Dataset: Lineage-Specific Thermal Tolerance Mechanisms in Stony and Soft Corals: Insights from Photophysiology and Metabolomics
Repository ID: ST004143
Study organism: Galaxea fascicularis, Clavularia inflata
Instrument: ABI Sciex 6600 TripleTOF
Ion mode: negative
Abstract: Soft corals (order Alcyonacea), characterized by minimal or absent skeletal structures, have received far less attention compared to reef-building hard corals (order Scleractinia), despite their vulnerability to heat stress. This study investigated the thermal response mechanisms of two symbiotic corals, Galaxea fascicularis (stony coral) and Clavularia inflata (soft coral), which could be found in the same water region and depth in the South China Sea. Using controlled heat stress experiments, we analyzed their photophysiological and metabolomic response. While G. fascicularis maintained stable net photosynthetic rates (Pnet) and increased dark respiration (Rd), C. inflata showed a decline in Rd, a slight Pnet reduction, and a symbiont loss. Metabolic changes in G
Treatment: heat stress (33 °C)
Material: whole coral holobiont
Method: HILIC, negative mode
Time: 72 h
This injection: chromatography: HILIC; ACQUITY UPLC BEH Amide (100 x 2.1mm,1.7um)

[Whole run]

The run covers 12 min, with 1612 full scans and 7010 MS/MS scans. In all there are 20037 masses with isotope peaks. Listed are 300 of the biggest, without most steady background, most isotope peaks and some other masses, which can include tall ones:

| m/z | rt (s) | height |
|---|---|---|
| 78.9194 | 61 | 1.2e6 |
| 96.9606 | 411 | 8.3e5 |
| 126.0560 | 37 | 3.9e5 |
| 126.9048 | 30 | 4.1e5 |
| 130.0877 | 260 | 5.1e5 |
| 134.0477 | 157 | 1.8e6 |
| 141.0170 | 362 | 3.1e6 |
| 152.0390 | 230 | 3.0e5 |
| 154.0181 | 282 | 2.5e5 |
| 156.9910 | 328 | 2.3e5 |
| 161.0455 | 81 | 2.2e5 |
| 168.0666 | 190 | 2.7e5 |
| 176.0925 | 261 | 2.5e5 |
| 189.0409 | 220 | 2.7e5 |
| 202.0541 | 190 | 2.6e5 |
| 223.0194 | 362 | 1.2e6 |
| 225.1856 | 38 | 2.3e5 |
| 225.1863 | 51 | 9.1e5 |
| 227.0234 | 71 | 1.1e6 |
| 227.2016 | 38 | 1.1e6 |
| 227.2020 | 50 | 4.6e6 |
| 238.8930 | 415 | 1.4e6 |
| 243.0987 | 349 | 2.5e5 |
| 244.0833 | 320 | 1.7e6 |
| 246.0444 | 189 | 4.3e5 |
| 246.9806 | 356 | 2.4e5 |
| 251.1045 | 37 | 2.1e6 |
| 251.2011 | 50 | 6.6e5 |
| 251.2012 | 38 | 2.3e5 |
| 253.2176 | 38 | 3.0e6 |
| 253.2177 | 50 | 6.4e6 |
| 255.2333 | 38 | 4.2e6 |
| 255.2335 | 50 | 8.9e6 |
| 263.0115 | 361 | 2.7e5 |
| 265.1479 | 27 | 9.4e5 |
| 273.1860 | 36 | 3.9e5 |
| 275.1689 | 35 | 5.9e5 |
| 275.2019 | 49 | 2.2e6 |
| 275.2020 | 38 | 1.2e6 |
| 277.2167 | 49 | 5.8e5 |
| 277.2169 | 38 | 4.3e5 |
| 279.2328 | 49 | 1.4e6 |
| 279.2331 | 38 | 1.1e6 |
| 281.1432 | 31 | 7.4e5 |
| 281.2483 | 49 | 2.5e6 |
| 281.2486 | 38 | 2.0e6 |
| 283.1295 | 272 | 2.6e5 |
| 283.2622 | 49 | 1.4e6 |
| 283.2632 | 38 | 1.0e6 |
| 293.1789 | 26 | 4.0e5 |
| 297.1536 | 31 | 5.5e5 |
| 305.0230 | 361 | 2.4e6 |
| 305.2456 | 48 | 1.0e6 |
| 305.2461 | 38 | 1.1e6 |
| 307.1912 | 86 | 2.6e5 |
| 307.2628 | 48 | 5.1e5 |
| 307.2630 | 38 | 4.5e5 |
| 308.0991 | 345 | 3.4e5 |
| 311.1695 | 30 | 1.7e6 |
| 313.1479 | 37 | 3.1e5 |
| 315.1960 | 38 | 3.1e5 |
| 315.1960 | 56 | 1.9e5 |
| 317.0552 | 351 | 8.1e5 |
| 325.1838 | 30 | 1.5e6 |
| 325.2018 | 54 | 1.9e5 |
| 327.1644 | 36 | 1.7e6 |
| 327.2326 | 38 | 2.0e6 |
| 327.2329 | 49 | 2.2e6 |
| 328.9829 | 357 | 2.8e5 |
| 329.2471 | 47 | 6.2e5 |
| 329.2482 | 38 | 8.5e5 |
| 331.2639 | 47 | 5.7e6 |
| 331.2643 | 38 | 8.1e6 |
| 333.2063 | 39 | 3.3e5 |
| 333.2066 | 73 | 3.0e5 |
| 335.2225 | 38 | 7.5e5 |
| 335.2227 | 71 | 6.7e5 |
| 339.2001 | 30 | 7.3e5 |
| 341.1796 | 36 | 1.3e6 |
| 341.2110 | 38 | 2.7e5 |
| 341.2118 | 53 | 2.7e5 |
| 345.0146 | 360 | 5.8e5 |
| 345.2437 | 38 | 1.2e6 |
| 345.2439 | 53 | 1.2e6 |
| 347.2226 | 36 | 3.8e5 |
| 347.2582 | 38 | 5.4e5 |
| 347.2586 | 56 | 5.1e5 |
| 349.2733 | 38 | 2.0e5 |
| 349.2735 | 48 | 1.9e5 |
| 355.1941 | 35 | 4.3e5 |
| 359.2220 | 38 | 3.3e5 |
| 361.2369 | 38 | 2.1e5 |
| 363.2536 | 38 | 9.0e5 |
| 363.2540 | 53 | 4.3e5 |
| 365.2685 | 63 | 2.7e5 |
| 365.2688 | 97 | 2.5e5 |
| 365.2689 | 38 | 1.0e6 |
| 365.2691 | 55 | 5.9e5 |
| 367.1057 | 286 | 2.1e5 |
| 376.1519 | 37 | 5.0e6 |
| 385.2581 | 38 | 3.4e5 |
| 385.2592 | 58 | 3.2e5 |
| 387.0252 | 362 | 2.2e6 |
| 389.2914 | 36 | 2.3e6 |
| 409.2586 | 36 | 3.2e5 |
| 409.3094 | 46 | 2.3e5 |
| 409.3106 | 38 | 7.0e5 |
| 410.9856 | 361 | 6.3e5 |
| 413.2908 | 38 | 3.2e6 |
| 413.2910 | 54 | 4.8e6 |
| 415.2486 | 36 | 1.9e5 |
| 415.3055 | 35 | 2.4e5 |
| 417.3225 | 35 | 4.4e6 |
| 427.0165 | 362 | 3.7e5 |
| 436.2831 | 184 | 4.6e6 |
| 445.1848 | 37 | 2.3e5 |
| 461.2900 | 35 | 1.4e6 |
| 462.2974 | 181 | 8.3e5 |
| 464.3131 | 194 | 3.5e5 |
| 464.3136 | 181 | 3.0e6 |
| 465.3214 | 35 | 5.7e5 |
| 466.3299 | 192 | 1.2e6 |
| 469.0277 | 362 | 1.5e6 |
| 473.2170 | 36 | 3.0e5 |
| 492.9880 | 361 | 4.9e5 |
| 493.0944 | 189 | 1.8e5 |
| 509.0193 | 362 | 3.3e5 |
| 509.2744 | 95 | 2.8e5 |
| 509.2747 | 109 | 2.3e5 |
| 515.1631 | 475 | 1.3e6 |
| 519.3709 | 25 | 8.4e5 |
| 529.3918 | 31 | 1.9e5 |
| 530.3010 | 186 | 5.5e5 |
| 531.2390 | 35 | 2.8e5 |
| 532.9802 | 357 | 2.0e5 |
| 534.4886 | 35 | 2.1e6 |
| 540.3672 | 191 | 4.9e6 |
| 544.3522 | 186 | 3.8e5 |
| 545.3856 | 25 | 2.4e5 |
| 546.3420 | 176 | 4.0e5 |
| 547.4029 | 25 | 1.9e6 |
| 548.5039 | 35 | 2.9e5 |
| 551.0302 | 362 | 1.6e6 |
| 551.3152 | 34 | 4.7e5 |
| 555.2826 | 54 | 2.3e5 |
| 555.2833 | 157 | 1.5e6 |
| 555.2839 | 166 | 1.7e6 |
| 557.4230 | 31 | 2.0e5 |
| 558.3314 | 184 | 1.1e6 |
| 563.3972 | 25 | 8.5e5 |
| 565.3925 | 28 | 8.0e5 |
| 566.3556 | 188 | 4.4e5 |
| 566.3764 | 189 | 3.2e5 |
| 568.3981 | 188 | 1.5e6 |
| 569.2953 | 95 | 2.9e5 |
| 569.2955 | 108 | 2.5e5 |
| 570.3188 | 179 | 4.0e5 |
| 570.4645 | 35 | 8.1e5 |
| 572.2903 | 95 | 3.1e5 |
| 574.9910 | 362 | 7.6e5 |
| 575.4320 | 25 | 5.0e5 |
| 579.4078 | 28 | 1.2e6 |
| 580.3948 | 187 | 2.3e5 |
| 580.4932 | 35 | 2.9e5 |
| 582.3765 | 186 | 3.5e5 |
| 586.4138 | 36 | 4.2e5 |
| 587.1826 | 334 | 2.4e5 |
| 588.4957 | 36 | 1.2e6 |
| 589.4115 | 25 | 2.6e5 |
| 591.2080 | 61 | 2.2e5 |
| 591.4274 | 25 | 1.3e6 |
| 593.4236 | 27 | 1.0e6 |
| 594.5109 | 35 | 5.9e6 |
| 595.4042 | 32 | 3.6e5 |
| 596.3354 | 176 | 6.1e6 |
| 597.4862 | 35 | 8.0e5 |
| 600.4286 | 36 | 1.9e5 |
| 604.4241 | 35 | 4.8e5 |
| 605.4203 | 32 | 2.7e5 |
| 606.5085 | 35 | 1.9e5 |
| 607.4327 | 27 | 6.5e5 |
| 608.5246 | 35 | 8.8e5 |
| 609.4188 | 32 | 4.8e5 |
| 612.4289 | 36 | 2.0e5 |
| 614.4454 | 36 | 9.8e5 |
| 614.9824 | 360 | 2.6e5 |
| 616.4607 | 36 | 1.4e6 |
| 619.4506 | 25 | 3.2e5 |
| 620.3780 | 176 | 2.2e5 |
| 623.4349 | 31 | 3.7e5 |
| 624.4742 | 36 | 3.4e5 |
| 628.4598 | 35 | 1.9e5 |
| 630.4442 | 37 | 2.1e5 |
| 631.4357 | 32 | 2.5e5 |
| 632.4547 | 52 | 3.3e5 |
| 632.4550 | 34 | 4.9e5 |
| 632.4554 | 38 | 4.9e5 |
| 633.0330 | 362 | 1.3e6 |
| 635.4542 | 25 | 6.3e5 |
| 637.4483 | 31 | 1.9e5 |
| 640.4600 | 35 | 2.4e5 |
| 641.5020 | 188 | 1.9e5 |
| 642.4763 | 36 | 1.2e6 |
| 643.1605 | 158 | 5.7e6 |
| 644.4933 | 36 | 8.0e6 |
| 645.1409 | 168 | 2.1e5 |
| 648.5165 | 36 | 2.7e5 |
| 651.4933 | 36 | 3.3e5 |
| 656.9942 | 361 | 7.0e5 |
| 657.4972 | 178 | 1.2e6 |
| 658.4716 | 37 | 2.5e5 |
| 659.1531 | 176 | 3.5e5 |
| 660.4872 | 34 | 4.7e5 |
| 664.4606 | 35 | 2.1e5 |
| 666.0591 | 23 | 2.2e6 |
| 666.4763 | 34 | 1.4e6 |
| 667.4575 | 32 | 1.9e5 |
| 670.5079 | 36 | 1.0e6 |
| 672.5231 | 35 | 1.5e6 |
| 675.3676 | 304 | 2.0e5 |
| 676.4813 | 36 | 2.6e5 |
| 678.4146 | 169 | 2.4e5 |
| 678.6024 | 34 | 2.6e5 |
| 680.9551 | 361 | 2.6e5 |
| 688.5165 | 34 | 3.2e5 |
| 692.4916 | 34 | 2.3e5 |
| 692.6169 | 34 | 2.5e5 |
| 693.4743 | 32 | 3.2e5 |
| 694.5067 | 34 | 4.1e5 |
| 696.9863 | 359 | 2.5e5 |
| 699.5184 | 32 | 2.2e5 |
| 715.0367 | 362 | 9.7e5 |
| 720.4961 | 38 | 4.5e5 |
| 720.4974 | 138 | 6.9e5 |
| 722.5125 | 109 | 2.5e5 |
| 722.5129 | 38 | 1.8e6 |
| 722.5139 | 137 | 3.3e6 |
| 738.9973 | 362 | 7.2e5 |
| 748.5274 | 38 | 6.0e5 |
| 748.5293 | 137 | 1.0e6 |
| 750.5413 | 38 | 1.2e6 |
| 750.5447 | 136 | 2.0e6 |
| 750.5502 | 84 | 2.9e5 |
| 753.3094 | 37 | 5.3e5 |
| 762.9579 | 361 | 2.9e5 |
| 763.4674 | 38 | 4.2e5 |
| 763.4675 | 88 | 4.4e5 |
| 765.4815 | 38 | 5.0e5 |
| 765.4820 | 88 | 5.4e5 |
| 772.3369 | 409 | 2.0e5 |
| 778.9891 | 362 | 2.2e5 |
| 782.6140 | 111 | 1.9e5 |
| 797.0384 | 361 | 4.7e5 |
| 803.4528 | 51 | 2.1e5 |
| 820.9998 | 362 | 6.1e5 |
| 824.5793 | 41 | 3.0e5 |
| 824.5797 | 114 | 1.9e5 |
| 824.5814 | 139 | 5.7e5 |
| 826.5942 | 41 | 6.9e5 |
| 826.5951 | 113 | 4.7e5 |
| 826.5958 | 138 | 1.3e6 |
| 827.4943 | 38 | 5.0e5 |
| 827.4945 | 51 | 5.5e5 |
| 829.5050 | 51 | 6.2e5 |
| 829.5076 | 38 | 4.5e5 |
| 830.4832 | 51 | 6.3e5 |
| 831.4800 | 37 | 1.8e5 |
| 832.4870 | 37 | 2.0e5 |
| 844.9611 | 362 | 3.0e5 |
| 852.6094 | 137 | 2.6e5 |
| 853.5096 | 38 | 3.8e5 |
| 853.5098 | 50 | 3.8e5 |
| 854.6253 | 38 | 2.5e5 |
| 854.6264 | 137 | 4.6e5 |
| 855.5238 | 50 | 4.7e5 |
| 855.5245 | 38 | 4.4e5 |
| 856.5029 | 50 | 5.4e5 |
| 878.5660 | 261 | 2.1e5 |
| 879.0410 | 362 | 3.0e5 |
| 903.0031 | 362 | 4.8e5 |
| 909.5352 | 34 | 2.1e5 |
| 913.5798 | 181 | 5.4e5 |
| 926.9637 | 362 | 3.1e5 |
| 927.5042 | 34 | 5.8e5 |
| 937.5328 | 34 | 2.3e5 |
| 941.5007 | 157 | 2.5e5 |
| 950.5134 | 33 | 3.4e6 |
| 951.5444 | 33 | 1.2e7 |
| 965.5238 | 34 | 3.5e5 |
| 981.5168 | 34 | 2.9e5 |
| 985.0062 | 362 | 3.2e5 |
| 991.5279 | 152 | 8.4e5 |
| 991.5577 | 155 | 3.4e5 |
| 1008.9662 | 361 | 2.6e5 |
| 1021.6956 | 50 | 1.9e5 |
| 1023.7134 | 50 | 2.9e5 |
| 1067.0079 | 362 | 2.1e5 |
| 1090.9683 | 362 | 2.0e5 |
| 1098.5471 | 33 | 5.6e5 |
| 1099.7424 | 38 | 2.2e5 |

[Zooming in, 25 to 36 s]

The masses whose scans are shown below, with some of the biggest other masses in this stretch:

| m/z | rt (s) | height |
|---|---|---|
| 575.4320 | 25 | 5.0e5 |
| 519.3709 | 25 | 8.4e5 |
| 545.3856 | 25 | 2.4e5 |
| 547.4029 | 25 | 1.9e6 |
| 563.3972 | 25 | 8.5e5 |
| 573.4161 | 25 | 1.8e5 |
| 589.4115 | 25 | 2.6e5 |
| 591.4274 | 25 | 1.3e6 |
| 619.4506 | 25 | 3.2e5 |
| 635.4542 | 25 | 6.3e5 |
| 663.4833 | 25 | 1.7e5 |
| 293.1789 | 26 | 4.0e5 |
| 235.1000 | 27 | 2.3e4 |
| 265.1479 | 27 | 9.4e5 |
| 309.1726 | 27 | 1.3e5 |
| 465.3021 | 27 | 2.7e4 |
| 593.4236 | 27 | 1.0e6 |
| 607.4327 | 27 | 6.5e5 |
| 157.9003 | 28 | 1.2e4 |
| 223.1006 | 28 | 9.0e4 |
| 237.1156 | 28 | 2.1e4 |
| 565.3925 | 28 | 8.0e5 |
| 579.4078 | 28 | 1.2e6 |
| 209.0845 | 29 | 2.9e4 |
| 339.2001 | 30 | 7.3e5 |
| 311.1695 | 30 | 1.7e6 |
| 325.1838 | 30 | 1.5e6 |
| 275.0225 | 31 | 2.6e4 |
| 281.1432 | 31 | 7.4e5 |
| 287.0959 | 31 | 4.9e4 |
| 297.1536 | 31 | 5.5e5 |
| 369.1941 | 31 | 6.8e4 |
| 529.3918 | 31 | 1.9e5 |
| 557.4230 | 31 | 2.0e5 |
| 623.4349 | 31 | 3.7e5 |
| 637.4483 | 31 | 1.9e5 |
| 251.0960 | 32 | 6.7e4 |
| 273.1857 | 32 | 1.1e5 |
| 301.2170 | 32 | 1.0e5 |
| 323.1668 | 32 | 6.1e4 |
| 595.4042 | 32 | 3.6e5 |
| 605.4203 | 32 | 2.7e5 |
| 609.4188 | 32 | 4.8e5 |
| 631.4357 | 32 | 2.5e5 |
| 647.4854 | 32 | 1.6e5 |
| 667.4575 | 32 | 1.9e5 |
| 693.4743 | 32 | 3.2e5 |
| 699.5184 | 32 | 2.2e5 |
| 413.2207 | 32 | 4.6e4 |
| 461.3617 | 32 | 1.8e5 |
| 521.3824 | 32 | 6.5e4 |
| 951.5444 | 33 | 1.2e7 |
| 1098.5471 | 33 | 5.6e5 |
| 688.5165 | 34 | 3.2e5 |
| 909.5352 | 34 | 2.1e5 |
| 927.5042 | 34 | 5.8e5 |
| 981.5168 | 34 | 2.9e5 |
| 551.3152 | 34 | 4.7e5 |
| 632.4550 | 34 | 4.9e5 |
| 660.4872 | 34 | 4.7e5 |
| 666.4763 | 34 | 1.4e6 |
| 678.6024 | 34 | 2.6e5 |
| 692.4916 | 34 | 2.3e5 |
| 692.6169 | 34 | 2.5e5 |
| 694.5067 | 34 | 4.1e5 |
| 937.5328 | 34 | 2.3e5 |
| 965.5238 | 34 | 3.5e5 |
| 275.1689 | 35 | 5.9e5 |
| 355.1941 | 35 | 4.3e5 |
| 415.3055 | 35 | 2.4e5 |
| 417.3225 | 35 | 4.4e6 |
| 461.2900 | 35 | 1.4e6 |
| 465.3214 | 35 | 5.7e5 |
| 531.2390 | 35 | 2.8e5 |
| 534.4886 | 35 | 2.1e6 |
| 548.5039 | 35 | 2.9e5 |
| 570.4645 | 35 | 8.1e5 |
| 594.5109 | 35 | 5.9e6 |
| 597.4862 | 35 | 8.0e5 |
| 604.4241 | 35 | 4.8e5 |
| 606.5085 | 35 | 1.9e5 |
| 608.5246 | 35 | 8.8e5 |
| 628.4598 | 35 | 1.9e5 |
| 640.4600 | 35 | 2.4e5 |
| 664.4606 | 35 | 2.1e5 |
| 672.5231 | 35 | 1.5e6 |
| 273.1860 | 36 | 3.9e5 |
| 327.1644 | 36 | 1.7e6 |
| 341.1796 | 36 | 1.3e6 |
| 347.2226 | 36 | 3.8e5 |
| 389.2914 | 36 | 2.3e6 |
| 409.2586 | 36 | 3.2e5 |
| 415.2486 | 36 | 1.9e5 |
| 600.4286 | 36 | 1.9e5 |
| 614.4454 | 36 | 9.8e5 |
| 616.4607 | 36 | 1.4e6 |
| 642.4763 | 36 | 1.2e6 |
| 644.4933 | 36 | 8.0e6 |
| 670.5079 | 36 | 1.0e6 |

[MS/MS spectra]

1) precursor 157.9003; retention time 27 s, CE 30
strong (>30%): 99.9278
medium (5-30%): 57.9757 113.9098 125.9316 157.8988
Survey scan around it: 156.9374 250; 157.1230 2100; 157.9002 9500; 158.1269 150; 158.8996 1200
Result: Likely inorganic or metal-containing ion.

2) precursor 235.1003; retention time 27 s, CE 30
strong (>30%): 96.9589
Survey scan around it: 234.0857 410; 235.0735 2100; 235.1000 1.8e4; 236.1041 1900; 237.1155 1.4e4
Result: Likely formula C10H20O4S ([M-H]-, ion C10H19O4S-).
Structure candidates for C10H20O4S [M-H]-, most likely first: 0.08 dec-3-en-1-yl hydrogen sulfate, CCCCCCC=CCCOS(=O)(=O)O; 0.04 CC1CCC(C(C)C)C(OS(=O)(=O)O)C1; 0.88 not listed
Fragment ions: 96.9589 HO4S- (C10H18 lost)

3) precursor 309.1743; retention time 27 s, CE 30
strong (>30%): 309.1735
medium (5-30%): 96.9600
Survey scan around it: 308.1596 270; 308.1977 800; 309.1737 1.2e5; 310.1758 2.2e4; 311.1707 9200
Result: [M-H]- of C14H30O5S; probably C12-ae1s (tentative), CCCCCCCCCCCCOCCOS(=O)(=O)O or a near isomer. Class: Organic sulfuric acids and derivatives.
Fragment ions: 96.9600 HO4S-; 309.1735 C14H29O5S- precursor

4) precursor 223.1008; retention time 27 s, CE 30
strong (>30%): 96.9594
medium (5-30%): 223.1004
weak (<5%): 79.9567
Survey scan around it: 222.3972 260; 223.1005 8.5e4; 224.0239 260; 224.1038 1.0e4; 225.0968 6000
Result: Likely formula C9H20O4S ([M-H]-, ion C9H19O4S-).
Structure candidates for C9H20O4S [M-H]-, most likely first: 0.11 Monononyl sulfate, CCCCCCCCCOS(=O)(=O)O; 0.03 7-methyloctyl hydrogen sulfate, CC(C)CCCCCCOS(=O)(=O)O; 0.03 3-methyloctyl hydrogen sulfate, CCCCCC(C)CCOS(=O)(=O)O; 0.83 not listed
Fragment ions: 96.9594 HO4S- (C9H18 lost); 223.1004 C9H19O4S- precursor

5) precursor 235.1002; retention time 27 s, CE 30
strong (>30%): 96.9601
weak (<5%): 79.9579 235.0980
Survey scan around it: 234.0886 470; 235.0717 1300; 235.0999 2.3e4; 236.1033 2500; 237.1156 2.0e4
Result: Likely formula C10H20O4S ([M-H]-, ion C10H19O4S-).
Structure candidates for C10H20O4S [M-H]-, most likely first: 0.08 dec-3-en-1-yl hydrogen sulfate, CCCCCCC=CCCOS(=O)(=O)O; 0.04 CC1CCC(C(C)C)C(OS(=O)(=O)O)C1; 0.88 not listed
Fragment ions: 96.9601 HO4S- (C10H18 lost)

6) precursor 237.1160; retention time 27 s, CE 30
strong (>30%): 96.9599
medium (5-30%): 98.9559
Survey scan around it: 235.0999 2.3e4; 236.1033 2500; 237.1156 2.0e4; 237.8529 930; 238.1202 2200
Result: Likely formula C10H22O4S ([M-H]-, ion C10H21O4S-). Class: Organic sulfuric acids and derivatives.
Structure candidates for C10H22O4S [M-H]-, most likely first: 0.15 decyl hydrogen sulfate, CCCCCCCCCCOS(=O)(=O)O; 0.05 3-ethyloctyl hydrogen sulfate, CCCCCC(CC)CCOS(=O)(=O)O; 0.05 decan-2-yl hydrogen sulfate, CCCCCCCCC(C)OS(=O)(=O)O; 0.75 not listed
Fragment ions: 96.9599 HO4S- (C10H20 lost)

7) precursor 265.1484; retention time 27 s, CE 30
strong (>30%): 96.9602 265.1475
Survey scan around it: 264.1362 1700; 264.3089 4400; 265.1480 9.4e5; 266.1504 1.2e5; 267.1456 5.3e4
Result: [M-H]- of C12H26O4S; probably Dodecyl sulfate, CCCCCCCCCCCCOS(=O)(=O)O or a near isomer. Class: Organic sulfuric acids and derivatives.
Fragment ions: 96.9602 HO4S- (C12H24 lost); 265.1475 C12H25O4S- precursor

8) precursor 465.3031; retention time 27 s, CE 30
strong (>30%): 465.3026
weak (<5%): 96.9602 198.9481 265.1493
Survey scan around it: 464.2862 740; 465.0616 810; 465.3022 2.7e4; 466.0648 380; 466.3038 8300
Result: Likely formula C27H46O4S ([M-H]-, ion C27H45O4S-). Class: Steroids and steroid derivatives.
Structure candidates for C27H46O4S [M-H]-, most likely first: 0.37 cholesterol sulfate, CC(C)CCCC(C)C1CCC2C3CC=C4CC(OS(=O)(=O)O)CCC4(C)C3CCC12C; 0.11 CC(CCC(C)(C)C)C1CCC2C3CC=C4CC(OS(=O)(=O)O)CCC4(C)C3CCC12C; 0.11 CC(C)CCCC(C)C1CCC2C3CC=C4C(OS(=O)(=O)O)CCCC4(C)C3CCC12C; 0.07 CC(C)CCCC(C)C1CC2C3CC=C4CC(OS(=O)(=O)O)CCC4(C)C3CCC2(C)C1; 0.04 CCCCCCCCC1CCC2C3CC=C4CC(OS(=O)(=O)O)CCC4(C)C3CCC12C; 0.30 not listed
Fragment ions: 96.9602 HO4S-; 265.1493 C12H25O4S-; 465.3026 C27H45O4S- precursor

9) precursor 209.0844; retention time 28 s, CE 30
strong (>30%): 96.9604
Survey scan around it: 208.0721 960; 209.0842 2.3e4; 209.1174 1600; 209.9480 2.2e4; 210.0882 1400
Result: Likely formula C8H18O4S ([M-H]-, ion C8H17O4S-). Class: Organic sulfuric acids and derivatives.
Fragment ions: 96.9604 HO4S- (C8H16 lost)

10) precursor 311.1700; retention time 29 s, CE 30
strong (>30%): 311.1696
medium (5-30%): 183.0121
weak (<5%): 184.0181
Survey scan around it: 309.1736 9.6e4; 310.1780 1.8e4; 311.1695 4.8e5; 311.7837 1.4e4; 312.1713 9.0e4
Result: Likely formula C17H28O3S ([M-H]-, ion C17H27O3S-). Class: Benzene and substituted derivatives.
Structure candidates for C17H28O3S [M-H]-, most likely first: 0.13 4-undecan-3-ylbenzenesulfonic acid, CCCCCCCCC(CC)c1ccc(S(=O)(=O)O)cc1; 0.11 4-undecan-6-ylbenzenesulfonic acid, CCCCCC(CCCCC)c1ccc(S(=O)(=O)O)cc1; 0.07 C11-LAS, CCCCCCC(CCCC)c1ccc(S(=O)(=O)O)cc1; 0.07 4-undecan-2-ylbenzenesulfonic acid, CCCCCCCCCC(C)c1ccc(S(=O)(=O)O)cc1; 0.62 not listed
Fragment ions: 183.0121 C8H7O3S- (C9H20 lost); 311.1696 C17H27O3S- precursor

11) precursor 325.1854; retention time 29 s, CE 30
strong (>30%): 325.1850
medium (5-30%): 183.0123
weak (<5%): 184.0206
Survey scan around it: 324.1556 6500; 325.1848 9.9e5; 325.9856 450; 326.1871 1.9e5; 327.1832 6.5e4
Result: Likely formula C18H30O3S ([M-H]-, ion C18H29O3S-). Class: Benzene and substituted derivatives.
Structure candidates for C18H30O3S [M-H]-, most likely first: 0.17 4-dodecan-3-ylbenzenesulfonic acid, CCCCCCCCCC(CC)c1ccc(S(=O)(=O)O)cc1; 0.12 4-dodecan-6-ylbenzenesulfonic acid, CCCCCCC(CCCCC)c1ccc(S(=O)(=O)O)cc1; 0.06 4-dodecan-2-ylbenzenesulfonic acid, CCCCCCCCCCC(C)c1ccc(S(=O)(=O)O)cc1; 0.05 Dodecylbenzenesulfonic acid, CCCCCCCCCCCCc1ccc(S(=O)(=O)O)cc1; 0.60 not listed
Fragment ions: 183.0123 C8H7O3S- (C10H22 lost); 325.1850 C18H29O3S- precursor

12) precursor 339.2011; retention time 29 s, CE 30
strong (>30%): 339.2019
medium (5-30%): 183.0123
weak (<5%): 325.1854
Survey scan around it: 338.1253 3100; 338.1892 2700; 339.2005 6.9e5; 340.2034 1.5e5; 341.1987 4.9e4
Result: Likely formula C19H32O3S ([M-H]-, ion C19H31O3S-). Class: Benzene and substituted derivatives. A better scan would help confirm this.
Structure candidates for C19H32O3S [M-H]-, most likely first: 0.45 4-tridecylbenzenesulfonic acid, CCCCCCCCCCCCCc1ccc(S(=O)(=O)O)cc1; 0.05 3-tridecylbenzenesulfonic acid, CCCCCCCCCCCCCc1cccc(S(=O)(=O)O)c1; 0.50 not listed
Fragment ions: 183.0123 C8H7O3S- (C11H24 lost); 325.1854 C18H29O3S- (CH2 lost); 339.2019 C19H31O3S- precursor

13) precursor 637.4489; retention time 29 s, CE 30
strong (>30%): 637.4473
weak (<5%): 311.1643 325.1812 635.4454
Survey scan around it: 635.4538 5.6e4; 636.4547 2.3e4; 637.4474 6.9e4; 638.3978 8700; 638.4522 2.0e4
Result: Ion formula probably C40H61O6-. A better scan would help confirm this.
Structure candidates for C40H62O6 [M-H]-, most likely first: 0.10 CC(C)(C)c1cc(O)cc(C(C)(C)C)c1CCC(=O)OCCCCCCOC(=O)CCc1c(C(C)(C)C)cc(O)cc1C(C)(C)C; 0.90 not listed
Fragment ions: 311.1643 C20H23O3-; 325.1812 C21H25O3-

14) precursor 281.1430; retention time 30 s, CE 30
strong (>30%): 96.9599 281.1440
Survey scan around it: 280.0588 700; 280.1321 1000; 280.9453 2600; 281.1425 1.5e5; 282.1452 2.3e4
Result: Likely formula C12H26O5S ([M-H]-, ion C12H25O5S-).
Structure candidates for C12H26O5S [M-H]-, most likely first: 0.12 12-hydroxydodecyl hydrogen sulfate, O=S(=O)(O)OCCCCCCCCCCCCO; 0.06 2-hydroxydodecyl hydrogen sulfate, CCCCCCCCCCC(O)COS(=O)(=O)O; 0.82 not listed
Fragment ions: 96.9599 HO4S- (C12H24O lost); 281.1440 C12H25O5S- precursor

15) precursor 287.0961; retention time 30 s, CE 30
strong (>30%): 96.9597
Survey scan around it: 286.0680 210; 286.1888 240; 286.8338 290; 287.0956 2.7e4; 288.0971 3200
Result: Likely formula C13H20O5S ([M-H]-, ion C13H19O5S-).
Fragment ions: 96.9597 HO4S- (C13H18O lost)

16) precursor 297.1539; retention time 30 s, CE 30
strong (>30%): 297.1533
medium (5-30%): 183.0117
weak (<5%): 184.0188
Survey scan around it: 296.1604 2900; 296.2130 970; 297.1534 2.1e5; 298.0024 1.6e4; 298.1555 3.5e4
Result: Likely formula C16H26O3S ([M-H]-, ion C16H25O3S-). Class: Benzene and substituted derivatives.
Structure candidates for C16H26O3S [M-H]-, most likely first: 0.19 4-decan-3-ylbenzenesulfonic acid, CCCCCCCC(CC)c1ccc(S(=O)(=O)O)cc1; 0.07 4-decan-2-ylbenzenesulfonic acid, CCCCCCCCC(C)c1ccc(S(=O)(=O)O)cc1; 0.05 4-decylbenzenesulfonic acid, CCCCCCCCCCc1ccc(S(=O)(=O)O)cc1; 0.04 4-decan-5-ylbenzenesulfonic acid, CCCCCC(CCCC)c1ccc(S(=O)(=O)O)cc1; 0.04 C10-LAS, CCCCCCC(CCC)c1ccc(S(=O)(=O)O)cc1; 0.61 not listed
Fragment ions: 183.0117 C8H7O3S- (C8H18 lost); 184.0188 C8H8O3S-•; 297.1533 C16H25O3S- precursor

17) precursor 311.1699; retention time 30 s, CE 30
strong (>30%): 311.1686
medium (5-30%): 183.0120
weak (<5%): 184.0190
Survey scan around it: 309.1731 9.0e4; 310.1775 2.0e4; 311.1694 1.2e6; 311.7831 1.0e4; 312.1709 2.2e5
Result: [M-H]- of C17H28O3S; a weak lead is 4-undecan-2-ylbenzenesulfonic acid, CCCCCCCCCC(C)c1ccc(S(=O)(=O)O)cc1 or something close to it. Class: Benzene and substituted derivatives.
Structure candidates for C17H28O3S [M-H]-, most likely first: 0.16 4-undecan-2-ylbenzenesulfonic acid, CCCCCCCCCC(C)c1ccc(S(=O)(=O)O)cc1; 0.05 4-undecan-3-ylbenzenesulfonic acid, CCCCCCCCC(CC)c1ccc(S(=O)(=O)O)cc1; 0.04 C11-LAS, CCCCCCC(CCCC)c1ccc(S(=O)(=O)O)cc1; 0.75 not listed
Fragment ions: 183.0120 C8H7O3S- (C9H20 lost); 184.0190 C8H8O3S-•; 311.1686 C17H27O3S- precursor

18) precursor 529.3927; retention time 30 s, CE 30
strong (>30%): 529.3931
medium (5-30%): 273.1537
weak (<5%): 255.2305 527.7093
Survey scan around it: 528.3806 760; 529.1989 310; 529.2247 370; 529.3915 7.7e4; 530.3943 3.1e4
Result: Ion formula probably C30H57O5S-.
Fragment ions: 273.1537 C14H25O3S-; 529.3931 C30H57O5S- precursor

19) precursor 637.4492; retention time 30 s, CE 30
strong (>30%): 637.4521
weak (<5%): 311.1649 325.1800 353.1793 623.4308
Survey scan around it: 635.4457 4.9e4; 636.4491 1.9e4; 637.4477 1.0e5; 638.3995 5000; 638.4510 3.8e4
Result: Ion formula probably C40H61O6-. A better scan would help confirm this.
Structure candidates for C40H62O6 [M-H]-, most likely first: 0.10 CC(C)(C)c1cc(O)cc(C(C)(C)C)c1CCC(=O)OCCCCCCOC(=O)CCc1c(C(C)(C)C)cc(O)cc1C(C)(C)C; 0.90 not listed
Fragment ions: 311.1649 C20H23O3-; 325.1800 C21H25O3-; 623.4308 C39H59O6- (CH2 lost); 637.4521 C40H61O6- precursor

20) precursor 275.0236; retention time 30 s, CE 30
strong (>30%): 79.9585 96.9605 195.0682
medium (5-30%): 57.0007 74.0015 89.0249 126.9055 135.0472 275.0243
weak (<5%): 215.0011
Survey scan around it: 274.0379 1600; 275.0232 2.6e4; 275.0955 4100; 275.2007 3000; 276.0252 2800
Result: Likely formula C10H12O7S ([M-H]-, ion C10H11O7S-).

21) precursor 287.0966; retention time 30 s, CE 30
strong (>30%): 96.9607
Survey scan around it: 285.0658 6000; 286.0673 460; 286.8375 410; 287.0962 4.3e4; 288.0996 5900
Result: Likely formula C13H20O5S ([M-H]-, ion C13H19O5S-).
Fragment ions: 96.9607 HO4S- (C13H18O lost)

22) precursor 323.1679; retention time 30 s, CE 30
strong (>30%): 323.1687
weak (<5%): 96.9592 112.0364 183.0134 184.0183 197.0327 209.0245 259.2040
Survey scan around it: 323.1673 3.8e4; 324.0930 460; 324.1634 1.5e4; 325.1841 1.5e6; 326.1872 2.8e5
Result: Composition C18H27O3S-; not identified further. Another ion of the same compound would help confirm this.

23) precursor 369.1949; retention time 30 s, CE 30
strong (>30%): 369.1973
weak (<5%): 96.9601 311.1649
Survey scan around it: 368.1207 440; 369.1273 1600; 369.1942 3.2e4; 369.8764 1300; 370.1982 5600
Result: Ion formula probably C16H33O7S-. Class: Organic sulfuric acids and derivatives.
Fragment ions: 96.9601 HO4S-; 369.1973 C16H33O7S- precursor

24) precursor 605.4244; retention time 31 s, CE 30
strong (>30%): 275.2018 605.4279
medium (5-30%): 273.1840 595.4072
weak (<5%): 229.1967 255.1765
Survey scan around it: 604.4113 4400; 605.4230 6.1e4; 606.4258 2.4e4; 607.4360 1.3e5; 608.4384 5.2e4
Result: Formula candidates: C32H61O10-, score 0.71. Top candidate: [M-H]- of C32H62O10. Under C32H61O10-: fragment formulas: 275.2018 C18H27O2-, 273.1840 C18H25O2-, 255.1765 C18H23O-, 229.1967 C17H25-.

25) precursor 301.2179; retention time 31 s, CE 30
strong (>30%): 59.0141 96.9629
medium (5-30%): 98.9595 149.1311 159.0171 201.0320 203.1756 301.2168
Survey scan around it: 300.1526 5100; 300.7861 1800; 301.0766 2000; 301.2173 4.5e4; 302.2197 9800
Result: Composition C20H29O2-; not identified further. A better scan would help confirm this.

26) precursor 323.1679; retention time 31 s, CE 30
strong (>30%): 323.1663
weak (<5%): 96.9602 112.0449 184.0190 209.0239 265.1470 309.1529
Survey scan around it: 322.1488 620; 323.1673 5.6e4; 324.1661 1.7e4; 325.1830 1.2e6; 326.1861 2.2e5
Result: Composition C18H27O3S-; not identified further. Another ion of the same compound would help confirm this.

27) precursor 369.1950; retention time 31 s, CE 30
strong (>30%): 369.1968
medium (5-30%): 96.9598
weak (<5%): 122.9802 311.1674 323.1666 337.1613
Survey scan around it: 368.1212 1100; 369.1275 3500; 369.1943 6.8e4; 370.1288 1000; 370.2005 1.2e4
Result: Ion formula probably C16H33O7S-.

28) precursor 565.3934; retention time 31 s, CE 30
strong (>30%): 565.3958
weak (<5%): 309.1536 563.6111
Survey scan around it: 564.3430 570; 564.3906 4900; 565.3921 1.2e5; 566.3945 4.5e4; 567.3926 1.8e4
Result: Ion formula probably C29H57O10-.
Fragment ions: 309.1536 C13H25O8-; 565.3958 C29H57O10- precursor

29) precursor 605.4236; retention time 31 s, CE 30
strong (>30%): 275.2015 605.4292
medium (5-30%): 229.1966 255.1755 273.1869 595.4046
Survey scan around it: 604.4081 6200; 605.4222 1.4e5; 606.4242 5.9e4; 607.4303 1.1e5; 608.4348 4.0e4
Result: Formula candidates: C32H61O10-, score 0.57; C39H57O5-, score 0.10. Under C32H61O10-: peaks explained: 275.2015 C18H27O2-, 273.1869 C18H25O2-, 255.1755 C18H23O-, 229.1966 C17H25-.

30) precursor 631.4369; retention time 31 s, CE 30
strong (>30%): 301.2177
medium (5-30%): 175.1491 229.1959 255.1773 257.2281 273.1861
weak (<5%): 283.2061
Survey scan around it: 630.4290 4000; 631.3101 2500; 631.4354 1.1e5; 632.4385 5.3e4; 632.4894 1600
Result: Ion formula probably C41H59O5-.
Fragment ions: 175.1491 C13H19-; 229.1959 C17H25-; 257.2281 C19H29-; 273.1861 C18H25O2-; 283.2061 C20H27O-; 301.2177 C20H29O2-

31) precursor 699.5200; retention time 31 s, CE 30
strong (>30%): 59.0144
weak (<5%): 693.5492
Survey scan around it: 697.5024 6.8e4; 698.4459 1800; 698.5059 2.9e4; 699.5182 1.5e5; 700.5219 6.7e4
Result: Ion formula probably C43H71O7-.
Fragment ions: 59.0144 C2H3O2-

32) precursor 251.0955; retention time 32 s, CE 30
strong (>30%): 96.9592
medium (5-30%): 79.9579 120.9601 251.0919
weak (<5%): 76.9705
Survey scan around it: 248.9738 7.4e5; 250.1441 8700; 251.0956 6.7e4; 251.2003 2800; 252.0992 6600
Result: Likely formula C10H20O5S ([M-H]-, ion C10H19O5S-).
Fragment ions: 76.9705 CHO2S- (C9H18O3 lost); 96.9592 HO4S- (C10H18O lost); 120.9601 C2HO4S- (C8H18O lost)

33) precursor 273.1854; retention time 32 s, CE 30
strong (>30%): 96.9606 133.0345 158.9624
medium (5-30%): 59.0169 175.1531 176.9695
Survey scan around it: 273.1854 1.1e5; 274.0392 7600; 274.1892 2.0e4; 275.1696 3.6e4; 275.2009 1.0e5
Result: Comes out with scan 30, whose fragments include this mass, so it may be a piece formed before the scan. From this scan alone: Ion formula probably C18H25O2-. Another ion of the same compound would help confirm this. Some main peaks are unassigned, so the spectrum may be mixed.

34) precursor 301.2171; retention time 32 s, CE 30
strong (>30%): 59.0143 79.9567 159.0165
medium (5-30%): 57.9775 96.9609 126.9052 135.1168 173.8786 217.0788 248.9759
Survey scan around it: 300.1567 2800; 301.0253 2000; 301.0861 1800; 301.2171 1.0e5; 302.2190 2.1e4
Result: Appears at about the same time as scan 30, whose fragments include this mass, so it may be a piece broken off in the ion source. Without that clue: Ion formula probably C20H29O2-. Some main peaks are unassigned, so the spectrum may be mixed.

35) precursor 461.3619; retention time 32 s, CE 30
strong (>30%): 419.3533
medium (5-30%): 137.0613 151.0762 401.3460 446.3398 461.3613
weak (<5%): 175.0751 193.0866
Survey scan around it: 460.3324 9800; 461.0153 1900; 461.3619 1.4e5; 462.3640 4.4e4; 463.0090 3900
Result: Composition C29H49O4-; not identified further.
Fragment ions: 137.0613 C8H9O2-; 151.0762 C9H11O2-; 175.0751 C11H11O2-; 193.0866 C11H13O3-; 419.3533 C27H47O3- (C2H2O lost); 461.3613 C29H49O4- precursor

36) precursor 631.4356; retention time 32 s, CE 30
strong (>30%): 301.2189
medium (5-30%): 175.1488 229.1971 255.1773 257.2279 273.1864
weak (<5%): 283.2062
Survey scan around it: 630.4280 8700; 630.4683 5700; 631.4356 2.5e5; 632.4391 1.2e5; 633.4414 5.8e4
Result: Ion formula probably C41H59O5-.
Fragment ions: 175.1488 C13H19-; 229.1971 C17H25-; 257.2279 C19H29-; 273.1864 C18H25O2-; 283.2062 C20H27O-; 301.2189 C20H29O2-

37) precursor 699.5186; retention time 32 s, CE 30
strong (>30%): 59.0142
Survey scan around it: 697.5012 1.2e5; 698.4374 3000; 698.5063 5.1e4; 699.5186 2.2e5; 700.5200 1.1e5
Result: Ion formula probably C43H71O7-.
Fragment ions: 59.0142 C2H3O2-

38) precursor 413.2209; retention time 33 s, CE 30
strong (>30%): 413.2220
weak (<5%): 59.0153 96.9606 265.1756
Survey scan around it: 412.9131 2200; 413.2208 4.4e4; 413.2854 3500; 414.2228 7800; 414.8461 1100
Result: Ion formula probably C18H37O8S-. Another ion of the same compound would help confirm this.
Fragment ions: 96.9606 HO4S-; 413.2220 C18H37O8S- precursor

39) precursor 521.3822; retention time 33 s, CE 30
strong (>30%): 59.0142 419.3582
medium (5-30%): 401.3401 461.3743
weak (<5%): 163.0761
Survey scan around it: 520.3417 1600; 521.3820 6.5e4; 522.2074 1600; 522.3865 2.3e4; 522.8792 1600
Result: Likely formula C29H50O4 ([M+CH3COO]-, ion C31H53O6-). Another ion of the same compound would help confirm this.
Fragment ions: 59.0142 C2H3O2-; 163.0761 C10H11O2-; 401.3401 C27H45O2- (C4H8O4 lost)

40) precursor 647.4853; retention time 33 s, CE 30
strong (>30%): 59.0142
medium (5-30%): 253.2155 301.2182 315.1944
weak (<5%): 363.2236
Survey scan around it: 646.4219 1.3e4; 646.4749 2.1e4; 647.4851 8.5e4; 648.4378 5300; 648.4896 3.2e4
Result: Small ions: 59.0142 C2H3O2-.

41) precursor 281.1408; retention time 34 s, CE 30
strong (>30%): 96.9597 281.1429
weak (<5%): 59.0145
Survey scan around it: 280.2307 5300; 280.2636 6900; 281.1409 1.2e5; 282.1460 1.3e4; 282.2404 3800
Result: Likely formula C12H26O5S ([M-H]-, ion C12H25O5S-). Class: Organic sulfuric acids and derivatives.
Fragment ions: 59.0145 C2H3O2-; 96.9597 HO4S- (C12H24O lost); 281.1429 C12H25O5S- precursor

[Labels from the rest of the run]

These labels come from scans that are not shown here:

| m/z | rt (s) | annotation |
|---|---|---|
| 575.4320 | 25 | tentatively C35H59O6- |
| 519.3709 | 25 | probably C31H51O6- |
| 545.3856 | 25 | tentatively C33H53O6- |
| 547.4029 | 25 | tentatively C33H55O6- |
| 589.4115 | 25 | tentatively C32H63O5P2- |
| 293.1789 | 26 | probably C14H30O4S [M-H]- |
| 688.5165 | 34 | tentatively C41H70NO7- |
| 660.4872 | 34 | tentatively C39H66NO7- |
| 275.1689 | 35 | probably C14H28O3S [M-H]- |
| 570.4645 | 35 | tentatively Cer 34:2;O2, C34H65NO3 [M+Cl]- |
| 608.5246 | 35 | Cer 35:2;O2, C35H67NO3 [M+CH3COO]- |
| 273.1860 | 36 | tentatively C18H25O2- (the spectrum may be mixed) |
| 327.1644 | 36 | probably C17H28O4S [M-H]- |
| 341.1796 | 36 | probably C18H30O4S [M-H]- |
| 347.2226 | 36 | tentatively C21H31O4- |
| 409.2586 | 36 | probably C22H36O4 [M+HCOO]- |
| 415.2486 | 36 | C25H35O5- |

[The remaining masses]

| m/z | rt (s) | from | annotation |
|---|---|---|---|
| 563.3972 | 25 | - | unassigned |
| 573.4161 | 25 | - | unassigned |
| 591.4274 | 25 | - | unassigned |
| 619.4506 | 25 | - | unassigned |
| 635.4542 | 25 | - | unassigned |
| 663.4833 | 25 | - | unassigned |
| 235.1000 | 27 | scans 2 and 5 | probably C10H20O4S [M-H]- |
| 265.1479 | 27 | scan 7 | likely Dodecyl sulfate or an isomer, C12H26O4S [M-H]-, usually a lab contaminant |
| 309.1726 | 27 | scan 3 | likely C12-ae1s (tentative) or an isomer, C14H30O5S [M-H]-, usually a lab contaminant |
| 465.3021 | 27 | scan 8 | probably C27H46O4S [M-H]- |
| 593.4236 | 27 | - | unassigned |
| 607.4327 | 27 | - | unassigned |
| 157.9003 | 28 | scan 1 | probably an inorganic or metal-containing ion |
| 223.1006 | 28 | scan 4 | probably C9H20O4S [M-H]- |
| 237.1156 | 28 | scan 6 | probably C10H22O4S [M-H]- |
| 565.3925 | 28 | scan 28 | tentatively C29H57O10- |
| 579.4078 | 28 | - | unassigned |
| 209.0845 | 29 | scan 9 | probably C8H18O4S [M-H]- |
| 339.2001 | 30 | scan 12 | probably C19H32O3S [M-H]- |
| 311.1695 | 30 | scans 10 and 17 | tentatively 4-undecan-2-ylbenzenesulfonic acid or an isomer, C17H28O3S [M-H]-, usually a lab contaminant |
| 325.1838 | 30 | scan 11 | probably C18H30O3S [M-H]- |
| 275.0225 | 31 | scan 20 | probably C10H12O7S [M-H]- |
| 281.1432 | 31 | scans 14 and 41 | probably C12H26O5S [M-H]- |
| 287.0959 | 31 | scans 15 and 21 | probably C13H20O5S [M-H]- |
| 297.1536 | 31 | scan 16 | probably C16H26O3S [M-H]- |
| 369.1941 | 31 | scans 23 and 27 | tentatively C16H33O7S- |
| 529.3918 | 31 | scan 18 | tentatively C30H57O5S- |
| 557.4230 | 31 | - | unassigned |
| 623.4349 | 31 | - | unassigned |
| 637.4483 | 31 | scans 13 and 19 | tentatively C40H61O6- |
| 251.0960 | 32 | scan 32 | probably C10H20O5S [M-H]- |
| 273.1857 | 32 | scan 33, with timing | C18H25O2-, probably an in-source fragment of the molecule that gives 631.4357 (tentatively C41H59O5-) |
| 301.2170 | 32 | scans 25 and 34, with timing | C20H29O2-, probably an in-source fragment of the molecule that gives 631.4357 (tentatively C41H59O5-) |
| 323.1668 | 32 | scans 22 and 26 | probably C18H27O3S- |
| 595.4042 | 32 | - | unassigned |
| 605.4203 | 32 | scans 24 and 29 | unassigned |
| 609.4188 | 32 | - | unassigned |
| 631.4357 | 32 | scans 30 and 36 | tentatively C41H59O5- |
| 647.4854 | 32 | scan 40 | unassigned |
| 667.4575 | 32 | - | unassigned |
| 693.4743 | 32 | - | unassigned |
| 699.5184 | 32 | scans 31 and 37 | tentatively C43H71O7- |
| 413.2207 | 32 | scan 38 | tentatively C18H37O8S- |
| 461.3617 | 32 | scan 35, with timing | probably [M-H]- of the molecule that gives 521.3824 (C29H50O4) |
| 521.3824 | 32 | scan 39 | probably C29H50O4 [M+CH3COO]- |
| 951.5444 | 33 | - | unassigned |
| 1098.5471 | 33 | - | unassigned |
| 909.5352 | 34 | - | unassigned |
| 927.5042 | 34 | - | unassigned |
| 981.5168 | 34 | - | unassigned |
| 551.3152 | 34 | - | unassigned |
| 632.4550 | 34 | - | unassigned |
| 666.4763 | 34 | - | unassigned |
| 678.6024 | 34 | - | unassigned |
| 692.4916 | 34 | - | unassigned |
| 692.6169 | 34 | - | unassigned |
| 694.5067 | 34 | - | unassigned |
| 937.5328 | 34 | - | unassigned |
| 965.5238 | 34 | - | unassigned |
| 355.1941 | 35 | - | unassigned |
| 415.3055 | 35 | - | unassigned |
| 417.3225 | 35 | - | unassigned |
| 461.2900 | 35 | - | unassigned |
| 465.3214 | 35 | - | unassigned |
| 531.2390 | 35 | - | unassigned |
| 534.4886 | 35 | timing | probably [M-H]- of the molecule that gives 570.4645 (tentatively Cer 34:2;O2) |
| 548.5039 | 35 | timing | probably [M-H]- of the molecule that gives 608.5246 (Cer 35:2;O2) |
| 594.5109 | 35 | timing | probably [M+HCOO]- of the molecule that gives 608.5246 (Cer 35:2;O2) |
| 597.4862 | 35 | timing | probably [M+NO3]- of the molecule that gives 570.4645 (tentatively Cer 34:2;O2) |
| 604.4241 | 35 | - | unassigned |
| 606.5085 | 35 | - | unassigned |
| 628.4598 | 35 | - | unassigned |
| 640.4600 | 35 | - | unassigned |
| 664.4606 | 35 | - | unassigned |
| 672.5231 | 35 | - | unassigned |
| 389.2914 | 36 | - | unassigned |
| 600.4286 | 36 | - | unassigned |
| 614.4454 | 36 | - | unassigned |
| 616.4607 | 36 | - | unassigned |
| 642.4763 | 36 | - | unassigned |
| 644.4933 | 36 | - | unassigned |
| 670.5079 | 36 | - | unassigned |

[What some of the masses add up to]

- At 32 s, 2 masses probably come from one molecule, C29H50O4: 521.3824 [M+CH3COO]- and 461.3617 [M-H]-.
- At 35 s, 3 masses probably come from one molecule, Cer 35:2;O2 (C35H67NO3): 608.5246 [M+CH3COO]-, 548.5039 [M-H]- and 594.5109 [M+HCOO]-.
- At 35 s, 3 masses probably come from one molecule, tentatively Cer 34:2;O2 (C34H65NO3): 570.4645 [M+Cl]-, 534.4886 [M-H]- and 597.4862 [M+NO3]-.